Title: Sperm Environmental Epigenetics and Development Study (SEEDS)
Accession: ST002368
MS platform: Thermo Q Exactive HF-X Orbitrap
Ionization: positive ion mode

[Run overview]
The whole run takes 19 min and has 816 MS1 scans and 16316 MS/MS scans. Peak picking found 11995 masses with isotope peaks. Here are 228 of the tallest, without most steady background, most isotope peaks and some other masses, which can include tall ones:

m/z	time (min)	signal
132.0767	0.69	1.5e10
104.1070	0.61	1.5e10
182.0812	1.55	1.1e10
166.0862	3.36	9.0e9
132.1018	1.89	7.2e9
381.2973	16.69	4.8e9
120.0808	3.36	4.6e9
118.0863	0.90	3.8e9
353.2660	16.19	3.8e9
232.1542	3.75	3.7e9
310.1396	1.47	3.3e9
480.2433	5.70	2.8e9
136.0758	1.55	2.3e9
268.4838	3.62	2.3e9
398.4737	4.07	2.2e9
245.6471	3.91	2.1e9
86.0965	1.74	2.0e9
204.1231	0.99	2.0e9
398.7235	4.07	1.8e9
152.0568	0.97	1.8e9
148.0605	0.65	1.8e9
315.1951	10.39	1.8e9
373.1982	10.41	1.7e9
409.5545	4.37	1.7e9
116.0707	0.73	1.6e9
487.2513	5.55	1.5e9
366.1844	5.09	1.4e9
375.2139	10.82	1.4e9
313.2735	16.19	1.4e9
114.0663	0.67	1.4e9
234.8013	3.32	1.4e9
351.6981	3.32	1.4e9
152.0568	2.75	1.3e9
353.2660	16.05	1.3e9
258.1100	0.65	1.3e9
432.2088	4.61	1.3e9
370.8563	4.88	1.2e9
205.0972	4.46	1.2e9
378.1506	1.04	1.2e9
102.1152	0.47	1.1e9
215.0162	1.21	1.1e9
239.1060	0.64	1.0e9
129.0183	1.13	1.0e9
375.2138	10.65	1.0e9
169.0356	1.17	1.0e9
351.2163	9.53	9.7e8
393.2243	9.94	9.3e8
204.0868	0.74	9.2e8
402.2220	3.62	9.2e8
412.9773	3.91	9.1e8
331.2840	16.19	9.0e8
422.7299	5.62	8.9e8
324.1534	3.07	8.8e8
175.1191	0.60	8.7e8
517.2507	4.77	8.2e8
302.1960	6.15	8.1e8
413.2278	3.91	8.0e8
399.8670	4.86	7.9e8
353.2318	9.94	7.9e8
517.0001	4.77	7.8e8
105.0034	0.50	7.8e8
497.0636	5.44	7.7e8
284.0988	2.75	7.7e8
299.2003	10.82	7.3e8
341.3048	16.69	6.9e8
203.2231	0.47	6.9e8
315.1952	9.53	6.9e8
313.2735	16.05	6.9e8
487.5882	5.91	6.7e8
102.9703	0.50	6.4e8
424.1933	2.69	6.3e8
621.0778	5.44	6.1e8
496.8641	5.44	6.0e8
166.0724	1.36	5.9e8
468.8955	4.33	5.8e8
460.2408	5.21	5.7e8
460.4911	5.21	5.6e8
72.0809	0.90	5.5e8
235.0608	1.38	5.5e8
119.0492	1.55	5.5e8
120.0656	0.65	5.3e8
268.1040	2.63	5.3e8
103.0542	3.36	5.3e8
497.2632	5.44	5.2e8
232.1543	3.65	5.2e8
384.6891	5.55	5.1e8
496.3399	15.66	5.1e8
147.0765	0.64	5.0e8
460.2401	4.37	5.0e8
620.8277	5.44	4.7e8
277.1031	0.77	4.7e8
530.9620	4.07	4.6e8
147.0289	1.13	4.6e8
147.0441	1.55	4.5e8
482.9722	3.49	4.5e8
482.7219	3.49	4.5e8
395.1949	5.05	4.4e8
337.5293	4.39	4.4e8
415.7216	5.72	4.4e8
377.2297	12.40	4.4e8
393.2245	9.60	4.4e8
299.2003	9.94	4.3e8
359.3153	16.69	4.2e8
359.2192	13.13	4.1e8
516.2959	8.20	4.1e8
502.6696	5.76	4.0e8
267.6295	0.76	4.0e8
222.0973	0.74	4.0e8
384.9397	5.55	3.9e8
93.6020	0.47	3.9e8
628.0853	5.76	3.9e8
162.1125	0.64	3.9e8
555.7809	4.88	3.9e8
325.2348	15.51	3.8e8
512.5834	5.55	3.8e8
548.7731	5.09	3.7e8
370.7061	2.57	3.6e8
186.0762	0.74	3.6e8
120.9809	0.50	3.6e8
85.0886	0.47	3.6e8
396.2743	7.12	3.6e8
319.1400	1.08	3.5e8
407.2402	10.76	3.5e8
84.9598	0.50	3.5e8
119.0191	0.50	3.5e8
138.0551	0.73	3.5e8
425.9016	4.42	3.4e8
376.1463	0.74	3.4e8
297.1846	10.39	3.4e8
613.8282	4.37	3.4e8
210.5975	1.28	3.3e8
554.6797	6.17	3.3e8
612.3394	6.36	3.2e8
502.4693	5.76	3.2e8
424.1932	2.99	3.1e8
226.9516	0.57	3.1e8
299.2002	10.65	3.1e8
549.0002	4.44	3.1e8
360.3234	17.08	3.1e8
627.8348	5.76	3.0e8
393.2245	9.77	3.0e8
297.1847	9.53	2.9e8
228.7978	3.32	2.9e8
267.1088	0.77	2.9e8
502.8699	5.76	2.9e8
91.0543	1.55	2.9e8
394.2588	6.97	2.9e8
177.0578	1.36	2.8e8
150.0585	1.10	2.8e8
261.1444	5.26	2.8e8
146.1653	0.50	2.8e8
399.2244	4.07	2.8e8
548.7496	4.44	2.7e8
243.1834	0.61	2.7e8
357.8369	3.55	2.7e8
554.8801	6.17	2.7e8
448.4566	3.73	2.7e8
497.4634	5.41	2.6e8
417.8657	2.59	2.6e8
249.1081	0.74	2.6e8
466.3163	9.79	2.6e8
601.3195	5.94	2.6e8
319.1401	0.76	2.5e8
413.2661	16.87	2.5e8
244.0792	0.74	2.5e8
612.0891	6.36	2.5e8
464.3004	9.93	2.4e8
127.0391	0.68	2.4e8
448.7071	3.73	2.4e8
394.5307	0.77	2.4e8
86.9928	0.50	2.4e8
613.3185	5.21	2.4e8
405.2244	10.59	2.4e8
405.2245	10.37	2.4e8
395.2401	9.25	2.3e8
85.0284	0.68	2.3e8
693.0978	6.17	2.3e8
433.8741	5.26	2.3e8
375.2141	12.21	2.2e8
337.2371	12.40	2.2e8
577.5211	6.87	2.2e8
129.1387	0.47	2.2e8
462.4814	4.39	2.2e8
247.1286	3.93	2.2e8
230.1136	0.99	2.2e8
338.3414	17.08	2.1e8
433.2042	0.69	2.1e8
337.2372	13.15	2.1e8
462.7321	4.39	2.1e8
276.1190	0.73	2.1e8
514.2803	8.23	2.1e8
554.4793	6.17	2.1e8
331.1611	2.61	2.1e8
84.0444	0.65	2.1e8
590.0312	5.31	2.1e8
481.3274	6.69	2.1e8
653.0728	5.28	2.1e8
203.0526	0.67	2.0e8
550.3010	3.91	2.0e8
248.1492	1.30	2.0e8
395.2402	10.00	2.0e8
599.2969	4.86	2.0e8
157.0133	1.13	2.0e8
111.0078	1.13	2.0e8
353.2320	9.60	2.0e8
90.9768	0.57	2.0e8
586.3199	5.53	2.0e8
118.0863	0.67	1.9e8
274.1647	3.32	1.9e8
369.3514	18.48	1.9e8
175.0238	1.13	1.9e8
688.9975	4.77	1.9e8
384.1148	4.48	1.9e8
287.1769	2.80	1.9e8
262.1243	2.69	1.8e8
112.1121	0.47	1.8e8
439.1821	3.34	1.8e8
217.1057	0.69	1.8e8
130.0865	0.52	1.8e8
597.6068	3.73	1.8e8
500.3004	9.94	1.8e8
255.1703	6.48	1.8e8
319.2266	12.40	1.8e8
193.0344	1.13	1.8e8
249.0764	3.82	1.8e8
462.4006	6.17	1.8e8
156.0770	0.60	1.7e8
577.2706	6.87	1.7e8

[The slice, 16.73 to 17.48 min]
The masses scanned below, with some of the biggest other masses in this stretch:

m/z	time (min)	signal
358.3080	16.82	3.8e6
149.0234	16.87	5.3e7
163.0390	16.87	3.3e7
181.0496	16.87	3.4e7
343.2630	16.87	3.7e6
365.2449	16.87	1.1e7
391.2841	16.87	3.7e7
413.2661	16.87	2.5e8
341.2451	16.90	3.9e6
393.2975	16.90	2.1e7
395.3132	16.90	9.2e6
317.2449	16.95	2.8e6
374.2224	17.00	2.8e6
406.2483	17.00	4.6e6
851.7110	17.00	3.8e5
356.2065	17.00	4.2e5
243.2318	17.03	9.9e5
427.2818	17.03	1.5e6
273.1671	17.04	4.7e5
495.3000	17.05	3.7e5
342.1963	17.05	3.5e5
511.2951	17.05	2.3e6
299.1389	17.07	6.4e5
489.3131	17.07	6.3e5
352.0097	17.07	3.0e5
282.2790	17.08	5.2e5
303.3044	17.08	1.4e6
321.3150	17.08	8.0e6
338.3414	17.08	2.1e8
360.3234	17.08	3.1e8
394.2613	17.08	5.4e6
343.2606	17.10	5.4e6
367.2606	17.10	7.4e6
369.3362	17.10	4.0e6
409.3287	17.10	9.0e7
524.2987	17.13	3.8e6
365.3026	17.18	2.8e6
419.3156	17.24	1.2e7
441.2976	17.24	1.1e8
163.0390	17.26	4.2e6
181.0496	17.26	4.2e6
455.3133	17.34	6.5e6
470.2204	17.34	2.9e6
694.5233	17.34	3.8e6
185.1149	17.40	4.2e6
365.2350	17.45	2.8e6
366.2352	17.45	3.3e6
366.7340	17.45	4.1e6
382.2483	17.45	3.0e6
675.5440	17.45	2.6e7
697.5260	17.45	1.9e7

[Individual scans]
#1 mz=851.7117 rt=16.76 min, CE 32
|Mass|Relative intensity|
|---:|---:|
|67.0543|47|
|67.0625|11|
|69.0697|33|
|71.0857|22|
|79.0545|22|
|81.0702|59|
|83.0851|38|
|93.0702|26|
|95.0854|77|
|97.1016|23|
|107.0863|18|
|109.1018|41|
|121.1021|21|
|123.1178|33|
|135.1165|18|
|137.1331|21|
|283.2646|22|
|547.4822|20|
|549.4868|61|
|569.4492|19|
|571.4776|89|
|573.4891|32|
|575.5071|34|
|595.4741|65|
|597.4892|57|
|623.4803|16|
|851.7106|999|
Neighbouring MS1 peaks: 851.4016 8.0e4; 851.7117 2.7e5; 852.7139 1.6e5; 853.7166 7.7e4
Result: Tentative composition C53H96NaO6+. Class: Glycerolipids.
Peaks: 67.0543 = C5H7+; 69.0697 = C5H9+; 71.0857 = C5H11+; 79.0545 = C6H7+; 81.0702 = C6H9+; 83.0851 = C6H11+; 93.0702 = C7H9+; 95.0854 = C7H11+; 97.1016 = C7H13+; 107.0863 = C8H11+; 109.1018 = C8H13+; 121.1021 = C9H13+; 123.1178 = C9H15+; 135.1165 = C10H15+; 137.1331 = C10H17+; 573.4891 = C37H65O4+; 597.4892 = C39H65O4+; 851.7106 = C53H96NaO6+ precursor

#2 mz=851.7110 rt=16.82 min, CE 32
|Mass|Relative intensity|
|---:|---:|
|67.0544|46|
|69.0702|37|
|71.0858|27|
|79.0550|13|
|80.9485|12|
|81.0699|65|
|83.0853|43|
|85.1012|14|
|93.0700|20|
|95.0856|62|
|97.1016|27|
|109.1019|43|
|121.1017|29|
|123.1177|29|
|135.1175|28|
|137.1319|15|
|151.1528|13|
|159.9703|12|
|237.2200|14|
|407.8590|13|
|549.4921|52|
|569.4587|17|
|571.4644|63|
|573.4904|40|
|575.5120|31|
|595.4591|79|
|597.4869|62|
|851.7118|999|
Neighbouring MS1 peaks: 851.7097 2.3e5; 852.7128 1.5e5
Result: Ion formula C53H96NaO6+; adduct and structure open. Class: Glycerolipids.
Peaks: 67.0544 = C5H7+; 69.0702 = C5H9+; 71.0858 = C5H11+; 79.0550 = C6H7+; 81.0699 = C6H9+; 83.0853 = C6H11+; 85.1012 = C6H13+; 93.0700 = C7H9+; 95.0856 = C7H11+; 97.1016 = C7H13+; 109.1019 = C8H13+; 121.1017 = C9H13+; 123.1177 = C9H15+; 135.1175 = C10H15+; 137.1319 = C10H17+; 237.2200 = C14H30NaO+; 569.4587 = C37H61O4+; 573.4904 = C37H65O4+; 851.7118 = C53H96NaO6+ precursor

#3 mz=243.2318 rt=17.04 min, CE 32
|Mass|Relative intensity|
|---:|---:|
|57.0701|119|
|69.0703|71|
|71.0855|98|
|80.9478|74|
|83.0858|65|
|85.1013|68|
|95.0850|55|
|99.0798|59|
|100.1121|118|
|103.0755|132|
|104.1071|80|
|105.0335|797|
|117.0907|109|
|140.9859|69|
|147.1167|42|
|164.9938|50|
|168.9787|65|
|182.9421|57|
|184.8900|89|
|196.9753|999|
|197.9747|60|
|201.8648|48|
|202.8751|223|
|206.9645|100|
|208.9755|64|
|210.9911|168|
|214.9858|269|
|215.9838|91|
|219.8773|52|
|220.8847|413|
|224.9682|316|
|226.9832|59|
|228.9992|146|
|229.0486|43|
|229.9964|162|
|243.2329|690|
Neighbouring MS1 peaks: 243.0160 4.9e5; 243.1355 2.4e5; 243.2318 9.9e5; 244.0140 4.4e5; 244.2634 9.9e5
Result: Likely formula C15H30O2 ([M+H]+, ion C15H31O2+). Much of the strong signal is not assigned to this ion. The spectrum may be mixed.

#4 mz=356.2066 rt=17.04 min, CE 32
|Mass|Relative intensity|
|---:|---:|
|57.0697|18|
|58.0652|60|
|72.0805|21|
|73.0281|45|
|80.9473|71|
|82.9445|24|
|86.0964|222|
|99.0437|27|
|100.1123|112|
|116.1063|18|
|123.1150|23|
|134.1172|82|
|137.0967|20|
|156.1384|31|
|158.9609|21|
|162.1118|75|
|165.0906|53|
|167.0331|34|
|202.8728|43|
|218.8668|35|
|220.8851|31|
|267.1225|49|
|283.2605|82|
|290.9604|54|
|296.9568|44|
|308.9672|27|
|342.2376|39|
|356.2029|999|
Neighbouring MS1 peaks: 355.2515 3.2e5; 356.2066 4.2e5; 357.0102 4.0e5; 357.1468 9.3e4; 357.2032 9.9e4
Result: Low-mass fragments fit 156.1384 C9H18NO+, 137.0967 C9H13O+, 134.1172 C6H16NO2+, 100.1123 C6H14N+, 86.0964 C5H12N+, 73.0281 C3H5O2+, 72.0805 C4H10N+, 58.0652 C3H8N+, 57.0697 C4H9+. Often a marker: 86.0964 (leucine or isoleucine immonium); isomers are possible. No confident formula. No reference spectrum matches.

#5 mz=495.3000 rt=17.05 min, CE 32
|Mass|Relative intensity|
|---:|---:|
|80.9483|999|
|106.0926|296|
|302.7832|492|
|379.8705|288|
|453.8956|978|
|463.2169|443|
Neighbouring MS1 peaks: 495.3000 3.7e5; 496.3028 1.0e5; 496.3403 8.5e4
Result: Ion formula C29H45NaO3P+; adduct and structure open. Another ion of the same compound would help confirm this.

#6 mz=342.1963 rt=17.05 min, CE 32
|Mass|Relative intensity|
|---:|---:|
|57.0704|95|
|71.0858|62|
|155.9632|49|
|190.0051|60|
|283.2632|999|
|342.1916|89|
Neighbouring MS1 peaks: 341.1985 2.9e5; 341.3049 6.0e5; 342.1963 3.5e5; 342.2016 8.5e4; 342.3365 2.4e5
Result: Low-mass fragments fit 71.0858 C5H11+, 57.0704 C4H9+. No confident formula. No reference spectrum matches. The spectrum may be mixed.

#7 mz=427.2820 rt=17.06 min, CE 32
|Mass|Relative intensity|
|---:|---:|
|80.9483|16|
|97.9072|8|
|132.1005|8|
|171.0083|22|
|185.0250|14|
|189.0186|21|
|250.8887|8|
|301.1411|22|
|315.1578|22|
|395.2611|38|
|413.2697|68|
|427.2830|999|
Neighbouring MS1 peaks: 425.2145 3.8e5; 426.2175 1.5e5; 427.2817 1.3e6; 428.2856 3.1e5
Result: Tentative composition C25H40NaO4+.

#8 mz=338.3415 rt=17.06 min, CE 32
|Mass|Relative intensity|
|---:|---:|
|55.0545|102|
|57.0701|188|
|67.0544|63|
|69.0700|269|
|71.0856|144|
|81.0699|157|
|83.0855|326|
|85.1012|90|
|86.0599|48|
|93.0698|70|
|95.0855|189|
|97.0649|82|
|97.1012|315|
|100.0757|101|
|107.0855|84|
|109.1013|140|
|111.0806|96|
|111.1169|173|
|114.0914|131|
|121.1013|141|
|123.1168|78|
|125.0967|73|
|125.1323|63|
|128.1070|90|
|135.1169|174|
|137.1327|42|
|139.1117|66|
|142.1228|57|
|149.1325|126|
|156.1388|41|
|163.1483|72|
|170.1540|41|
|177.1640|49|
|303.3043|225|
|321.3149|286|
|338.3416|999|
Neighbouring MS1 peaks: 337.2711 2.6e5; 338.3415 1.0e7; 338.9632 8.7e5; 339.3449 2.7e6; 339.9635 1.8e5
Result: FA 22:1 amide, C22H43NO, [M+H]+ (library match). Compound class: fatty acid amide.
Peaks: 55.0545 = C4H7+; 57.0701 = C4H9+; 67.0544 = C5H7+; 69.0700 = C5H9+; 71.0856 = C5H11+; 81.0699 = C6H9+; 83.0855 = C6H11+; 85.1012 = C6H13+; 86.0599 = C4H8NO+; 93.0698 = C7H9+; 95.0855 = C7H11+; 97.0649 = C6H9O+; 97.1012 = C7H13+; 100.0757 = C5H10NO+; 107.0855 = C8H11+; 109.1013 = C8H13+; 111.0806 = C7H11O+; 111.1169 = C8H15+; 114.0914 = C6H12NO+; 121.1013 = C9H13+; 123.1168 = C9H15+; 125.0967 = C8H13O+; 125.1323 = C9H17+; 128.1070 = C7H14NO+; 135.1169 = C10H15+; 137.1327 = C10H17+; 139.1117 = C9H15O+; 142.1228 = C8H16NO+; 149.1325 = C11H17+; 156.1388 = C9H18NO+; 163.1483 = C12H19+; 170.1540 = C10H20NO+; 177.1640 = C13H21+; 303.3043 = C22H39+ (H2O + NH3 lost); 321.3149 = C22H41O+ (NH3 lost); 338.3416 = C22H44NO+ precursor

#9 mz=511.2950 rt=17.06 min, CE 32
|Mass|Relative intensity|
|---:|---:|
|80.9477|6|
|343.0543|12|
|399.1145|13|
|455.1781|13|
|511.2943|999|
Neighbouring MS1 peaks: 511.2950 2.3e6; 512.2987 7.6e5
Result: Ion formula C29H45NaO4P+; adduct and structure open. Another ion of the same compound would help confirm this.

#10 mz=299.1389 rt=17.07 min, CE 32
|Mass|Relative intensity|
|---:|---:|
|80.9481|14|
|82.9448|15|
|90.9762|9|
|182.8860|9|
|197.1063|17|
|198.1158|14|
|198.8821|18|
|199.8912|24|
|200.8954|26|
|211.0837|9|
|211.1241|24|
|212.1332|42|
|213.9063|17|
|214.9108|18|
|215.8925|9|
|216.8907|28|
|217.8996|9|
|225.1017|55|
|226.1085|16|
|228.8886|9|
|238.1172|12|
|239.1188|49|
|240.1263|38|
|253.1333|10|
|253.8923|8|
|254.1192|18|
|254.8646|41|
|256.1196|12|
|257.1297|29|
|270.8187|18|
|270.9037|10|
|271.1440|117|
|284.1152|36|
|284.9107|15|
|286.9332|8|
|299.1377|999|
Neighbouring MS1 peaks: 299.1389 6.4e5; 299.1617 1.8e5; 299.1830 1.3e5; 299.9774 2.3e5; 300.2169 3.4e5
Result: Tentative composition C17H19N2O3+.

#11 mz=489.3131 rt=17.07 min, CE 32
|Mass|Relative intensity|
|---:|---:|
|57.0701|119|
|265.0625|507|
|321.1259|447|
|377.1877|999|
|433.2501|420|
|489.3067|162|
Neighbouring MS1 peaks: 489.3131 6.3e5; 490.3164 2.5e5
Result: Likely formula C29H45O4P ([M+H]+, ion C29H46O4P+). Class: Organic phosphoric acids and derivatives.
Peaks: 57.0701 = C4H9+; 265.0625 = C13H14O4P+; 321.1259 = C17H22O4P+; 377.1877 = C21H30O4P+; 433.2501 = C25H38O4P+ (C4H8 lost)

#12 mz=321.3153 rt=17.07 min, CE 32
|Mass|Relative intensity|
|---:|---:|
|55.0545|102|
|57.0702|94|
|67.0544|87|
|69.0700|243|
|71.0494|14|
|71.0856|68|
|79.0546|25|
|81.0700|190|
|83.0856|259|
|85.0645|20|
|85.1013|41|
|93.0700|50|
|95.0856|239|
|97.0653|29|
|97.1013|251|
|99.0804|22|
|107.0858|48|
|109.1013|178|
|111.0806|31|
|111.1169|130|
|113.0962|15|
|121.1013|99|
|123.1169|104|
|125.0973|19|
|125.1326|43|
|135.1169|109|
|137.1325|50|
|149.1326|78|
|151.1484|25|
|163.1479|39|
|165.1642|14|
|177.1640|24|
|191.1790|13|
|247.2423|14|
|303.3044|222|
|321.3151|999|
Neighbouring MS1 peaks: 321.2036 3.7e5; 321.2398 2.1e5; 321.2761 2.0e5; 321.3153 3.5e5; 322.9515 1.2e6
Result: Comes out with scan 8, and together they fit one molecule, C22H43NO, as [M+H]+ there and [M+H-NH3]+ here. So this ion is probably C22H41O+.
Peaks: 55.0545 = C4H7+; 57.0702 = C4H9+; 67.0544 = C5H7+; 69.0700 = C5H9+; 71.0494 = C4H7O+; 71.0856 = C5H11+; 79.0546 = C6H7+; 81.0700 = C6H9+; 83.0856 = C6H11+; 85.0645 = C5H9O+; 85.1013 = C6H13+; 93.0700 = C7H9+; 95.0856 = C7H11+; 97.0653 = C6H9O+; 97.1013 = C7H13+; 99.0804 = C6H11O+; 107.0858 = C8H11+; 109.1013 = C8H13+; 111.0806 = C7H11O+; 111.1169 = C8H15+; 113.0962 = C7H13O+; 121.1013 = C9H13+; 123.1169 = C9H15+; 125.1326 = C9H17+; 135.1169 = C10H15+; 137.1325 = C10H17+; 149.1326 = C11H17+; 151.1484 = C11H19+; 163.1479 = C12H19+; 165.1642 = C12H21+; 177.1640 = C13H21+; 191.1790 = C14H23+; 247.2423 = C18H31+ (C4H10O lost); 303.3044 = C22H39+ (H2O lost); 321.3151 = C22H41O+ precursor

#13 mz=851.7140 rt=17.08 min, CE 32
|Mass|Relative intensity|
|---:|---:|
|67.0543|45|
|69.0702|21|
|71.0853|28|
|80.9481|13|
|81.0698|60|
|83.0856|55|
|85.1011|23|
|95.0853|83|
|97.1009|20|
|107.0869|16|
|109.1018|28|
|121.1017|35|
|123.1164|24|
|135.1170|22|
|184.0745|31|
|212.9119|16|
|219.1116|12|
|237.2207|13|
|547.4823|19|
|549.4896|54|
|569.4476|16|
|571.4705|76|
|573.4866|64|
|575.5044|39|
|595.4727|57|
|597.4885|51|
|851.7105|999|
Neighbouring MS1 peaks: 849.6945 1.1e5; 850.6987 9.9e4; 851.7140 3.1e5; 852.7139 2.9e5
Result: Low-mass fragments fit 135.1170 C10H15+, 123.1164 C9H15+, 121.1017 C9H13+, 109.1018 C8H13+, 97.1009 C7H13+, 95.0853 C7H11+, 85.1011 C6H13+, 83.0856 C6H11+, 81.0698 C6H9+, 71.0853 C5H11+, 69.0702 C5H9+, 67.0543 C5H7+. No confident formula. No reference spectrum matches.

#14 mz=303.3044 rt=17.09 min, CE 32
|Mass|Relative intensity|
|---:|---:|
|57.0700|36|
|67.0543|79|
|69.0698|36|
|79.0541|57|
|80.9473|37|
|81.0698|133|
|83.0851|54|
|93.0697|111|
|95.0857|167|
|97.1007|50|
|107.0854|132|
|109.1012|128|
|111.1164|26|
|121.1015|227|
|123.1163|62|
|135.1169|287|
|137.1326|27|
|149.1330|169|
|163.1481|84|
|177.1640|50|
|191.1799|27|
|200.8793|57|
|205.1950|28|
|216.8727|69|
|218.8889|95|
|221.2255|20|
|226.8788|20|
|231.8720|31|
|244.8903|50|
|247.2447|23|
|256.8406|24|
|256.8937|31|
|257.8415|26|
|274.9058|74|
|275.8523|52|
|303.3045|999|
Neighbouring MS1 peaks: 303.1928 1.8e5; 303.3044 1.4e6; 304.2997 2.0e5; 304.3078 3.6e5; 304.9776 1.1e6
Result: Elutes with scan 8, whose fragments include this mass, so it may be a piece broken off in the ion source. From this scan alone: Ion formula C22H39+; adduct and structure open.
Peaks: 57.0700 = C4H9+; 67.0543 = C5H7+; 69.0698 = C5H9+; 79.0541 = C6H7+; 81.0698 = C6H9+; 83.0851 = C6H11+; 93.0697 = C7H9+; 95.0857 = C7H11+; 97.1007 = C7H13+; 107.0854 = C8H11+; 109.1012 = C8H13+; 111.1164 = C8H15+; 121.1015 = C9H13+; 123.1163 = C9H15+; 135.1169 = C10H15+; 137.1326 = C10H17+; 149.1330 = C11H17+; 163.1481 = C12H19+; 177.1640 = C13H21+; 191.1799 = C14H23+; 205.1950 = C15H25+ (C7H14 lost); 303.3045 = C22H39+ precursor
Chance of each structure for C22H40O [M+H-H2O]+: 2-ethyl-3-[(2Z,5Z)-octadeca-2,5-dienyl]oxirane, CCCCCCCCCCCCC=CCC=CCC1OC1CC (0.05); CCC=CCC=CCC=CC(O)CCCCCCCCCCC (in silico) (0.03); 2-dodecyl-3-[(2Z,5Z)-octa-2,5-dienyl]oxirane, CCC=CCC=CCC1OC1CCCCCCCCCCCC (0.03); not listed (0.89)

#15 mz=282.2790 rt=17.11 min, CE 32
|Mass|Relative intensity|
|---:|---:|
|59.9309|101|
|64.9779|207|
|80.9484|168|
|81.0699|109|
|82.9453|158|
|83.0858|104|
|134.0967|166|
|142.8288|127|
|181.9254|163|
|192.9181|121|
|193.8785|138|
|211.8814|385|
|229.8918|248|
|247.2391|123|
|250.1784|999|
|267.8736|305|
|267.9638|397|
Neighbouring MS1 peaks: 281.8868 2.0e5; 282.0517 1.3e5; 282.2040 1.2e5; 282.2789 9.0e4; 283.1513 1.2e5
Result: Ion formula C18H36NO+; adduct and structure open. A better scan would help confirm this. Much of the strong signal is not assigned to this ion. The spectrum may be mixed.

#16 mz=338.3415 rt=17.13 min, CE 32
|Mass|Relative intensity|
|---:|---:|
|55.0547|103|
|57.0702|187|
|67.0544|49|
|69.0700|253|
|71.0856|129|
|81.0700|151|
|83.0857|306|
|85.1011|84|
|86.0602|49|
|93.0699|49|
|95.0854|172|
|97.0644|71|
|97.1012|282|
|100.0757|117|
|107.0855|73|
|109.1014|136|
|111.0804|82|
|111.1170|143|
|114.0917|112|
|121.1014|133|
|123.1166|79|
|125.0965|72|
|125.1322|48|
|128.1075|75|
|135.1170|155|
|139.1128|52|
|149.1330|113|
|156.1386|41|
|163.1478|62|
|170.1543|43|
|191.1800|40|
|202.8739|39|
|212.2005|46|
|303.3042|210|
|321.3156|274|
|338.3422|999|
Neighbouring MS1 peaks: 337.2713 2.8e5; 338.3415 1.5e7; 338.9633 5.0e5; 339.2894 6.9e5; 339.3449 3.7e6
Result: FA 22:1 amide, C22H43NO, [M+H]+ (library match). (fatty acid amide).
Peaks: 55.0547 = C4H7+; 57.0702 = C4H9+; 67.0544 = C5H7+; 69.0700 = C5H9+; 71.0856 = C5H11+; 81.0700 = C6H9+; 83.0857 = C6H11+; 85.1011 = C6H13+; 86.0602 = C4H8NO+; 93.0699 = C7H9+; 95.0854 = C7H11+; 97.0644 = C6H9O+; 97.1012 = C7H13+; 100.0757 = C5H10NO+; 107.0855 = C8H11+; 109.1014 = C8H13+; 111.0804 = C7H11O+; 111.1170 = C8H15+; 114.0917 = C6H12NO+; 121.1014 = C9H13+; 123.1166 = C9H15+; 125.0965 = C8H13O+; 125.1322 = C9H17+; 128.1075 = C7H14NO+; 135.1170 = C10H15+; 139.1128 = C9H15O+; 149.1330 = C11H17+; 156.1386 = C9H18NO+; 163.1478 = C12H19+; 170.1543 = C10H20NO+; 212.2005 = C13H26NO+; 303.3042 = C22H39+ (H2O + NH3 lost); 321.3156 = C22H41O+ (NH3 lost); 338.3422 = C22H44NO+ precursor

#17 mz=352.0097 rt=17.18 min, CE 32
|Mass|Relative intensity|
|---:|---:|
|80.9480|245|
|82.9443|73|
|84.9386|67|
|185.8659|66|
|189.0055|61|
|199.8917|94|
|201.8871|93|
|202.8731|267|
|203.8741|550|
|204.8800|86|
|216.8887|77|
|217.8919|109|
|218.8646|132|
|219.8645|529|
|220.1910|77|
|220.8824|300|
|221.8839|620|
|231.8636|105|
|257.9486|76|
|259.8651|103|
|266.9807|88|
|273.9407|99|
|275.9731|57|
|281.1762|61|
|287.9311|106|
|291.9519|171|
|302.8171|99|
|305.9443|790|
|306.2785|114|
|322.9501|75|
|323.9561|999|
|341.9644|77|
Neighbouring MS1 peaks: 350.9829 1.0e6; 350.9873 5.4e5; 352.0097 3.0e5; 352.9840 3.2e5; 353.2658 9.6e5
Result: Likely inorganic or metal-containing ion.

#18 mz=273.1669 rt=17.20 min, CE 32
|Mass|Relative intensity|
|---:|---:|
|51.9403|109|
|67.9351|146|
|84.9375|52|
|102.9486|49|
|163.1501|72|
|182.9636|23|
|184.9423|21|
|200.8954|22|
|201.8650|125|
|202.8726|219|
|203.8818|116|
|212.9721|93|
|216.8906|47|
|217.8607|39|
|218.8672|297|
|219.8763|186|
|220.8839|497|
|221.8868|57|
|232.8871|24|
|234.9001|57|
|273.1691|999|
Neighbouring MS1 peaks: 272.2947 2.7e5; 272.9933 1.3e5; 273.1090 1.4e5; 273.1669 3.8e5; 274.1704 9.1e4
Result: Likely inorganic or metal-containing ion. The spectrum may be mixed.

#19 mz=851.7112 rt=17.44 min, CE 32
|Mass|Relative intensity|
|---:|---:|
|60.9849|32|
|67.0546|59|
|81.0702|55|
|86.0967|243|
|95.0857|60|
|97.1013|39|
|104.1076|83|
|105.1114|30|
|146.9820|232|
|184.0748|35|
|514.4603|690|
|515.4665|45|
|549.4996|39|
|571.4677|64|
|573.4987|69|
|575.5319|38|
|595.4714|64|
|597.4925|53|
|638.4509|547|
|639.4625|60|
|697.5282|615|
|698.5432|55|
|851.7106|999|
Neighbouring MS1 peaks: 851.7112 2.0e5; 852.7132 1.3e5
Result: Low-mass fragments fit 104.1076 C5H14NO+, 97.1013 C7H13+, 95.0857 C7H11+, 86.0967 C5H12N+, 81.0702 C6H9+, 67.0546 C5H7+. No confident formula. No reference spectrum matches.

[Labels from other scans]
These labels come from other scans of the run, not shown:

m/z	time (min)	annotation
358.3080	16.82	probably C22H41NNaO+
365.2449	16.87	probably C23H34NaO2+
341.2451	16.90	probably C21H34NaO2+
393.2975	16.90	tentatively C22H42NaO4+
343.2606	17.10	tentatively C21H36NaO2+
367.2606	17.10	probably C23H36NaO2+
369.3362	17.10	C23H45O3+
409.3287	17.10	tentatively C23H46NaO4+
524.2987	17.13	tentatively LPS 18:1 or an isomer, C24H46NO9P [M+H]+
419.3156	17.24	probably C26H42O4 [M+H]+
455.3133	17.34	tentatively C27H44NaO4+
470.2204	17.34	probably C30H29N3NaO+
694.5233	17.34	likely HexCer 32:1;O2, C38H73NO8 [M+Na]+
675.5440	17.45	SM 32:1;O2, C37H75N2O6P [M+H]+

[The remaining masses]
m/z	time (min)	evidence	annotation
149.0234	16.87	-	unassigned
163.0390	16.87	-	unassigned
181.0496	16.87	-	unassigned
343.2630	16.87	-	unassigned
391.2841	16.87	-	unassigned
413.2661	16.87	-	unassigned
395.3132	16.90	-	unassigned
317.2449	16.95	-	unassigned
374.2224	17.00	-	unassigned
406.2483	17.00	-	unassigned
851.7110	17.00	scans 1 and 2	tentatively C53H96NaO6+
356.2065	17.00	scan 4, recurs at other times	unassigned (perhaps background, or a peak's tail)
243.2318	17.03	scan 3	probably C15H30O2 [M+H]+ (the spectrum may be mixed)
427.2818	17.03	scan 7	tentatively C25H40NaO4+
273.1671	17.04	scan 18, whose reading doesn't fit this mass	unassigned
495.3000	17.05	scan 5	probably C29H45NaO3P+
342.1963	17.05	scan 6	unassigned
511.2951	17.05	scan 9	probably C29H45NaO4P+
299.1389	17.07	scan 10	tentatively C17H19N2O3+
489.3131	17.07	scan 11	probably C29H45O4P [M+H]+
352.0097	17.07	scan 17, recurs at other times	probably an inorganic or metal-containing ion (perhaps background, or a peak's tail)
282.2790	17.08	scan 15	probably C18H36NO+ (the spectrum may be mixed)
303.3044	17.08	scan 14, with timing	C22H39+, probably an in-source fragment of the molecule that gives 338.3414 (putatively FA 22:1 amide), usually a lab contaminant
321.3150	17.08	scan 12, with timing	probably [M+H-NH3]+ of the molecule that gives 338.3414 (putatively FA 22:1 amide), usually a lab contaminant
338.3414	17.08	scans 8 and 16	putatively FA 22:1 amide, C22H43NO [M+H]+, usually a lab contaminant
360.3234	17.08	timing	probably [M+Na]+ of the molecule that gives 338.3414 (putatively FA 22:1 amide), usually a lab contaminant
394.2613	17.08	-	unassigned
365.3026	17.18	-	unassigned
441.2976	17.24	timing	probably [M+Na]+ of the molecule that gives 419.3156 (C26H42O4)
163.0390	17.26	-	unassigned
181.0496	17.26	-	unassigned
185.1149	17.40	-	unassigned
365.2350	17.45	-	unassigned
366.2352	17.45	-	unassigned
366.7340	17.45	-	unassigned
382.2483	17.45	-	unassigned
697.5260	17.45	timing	probably [M+Na]+ of the molecule that gives 675.5440 (SM 32:1;O2)

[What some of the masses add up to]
- At 17.08 min, 4 masses probably come from one molecule, putatively FA 22:1 amide (C22H43NO), usually a lab contaminant: 338.3414 [M+H]+, 360.3234 [M+Na]+, 321.3150 [M+H-NH3]+ and 303.3044 fragment.
- At 17.24 min, 2 masses probably come from one molecule, C26H42O4: 419.3156 [M+H]+ and 441.2976 [M+Na]+.
- At 17.45 min, 2 masses probably come from one molecule, SM 32:1;O2 (C37H75N2O6P): 675.5440 [M+H]+ and 697.5260 [M+Na]+.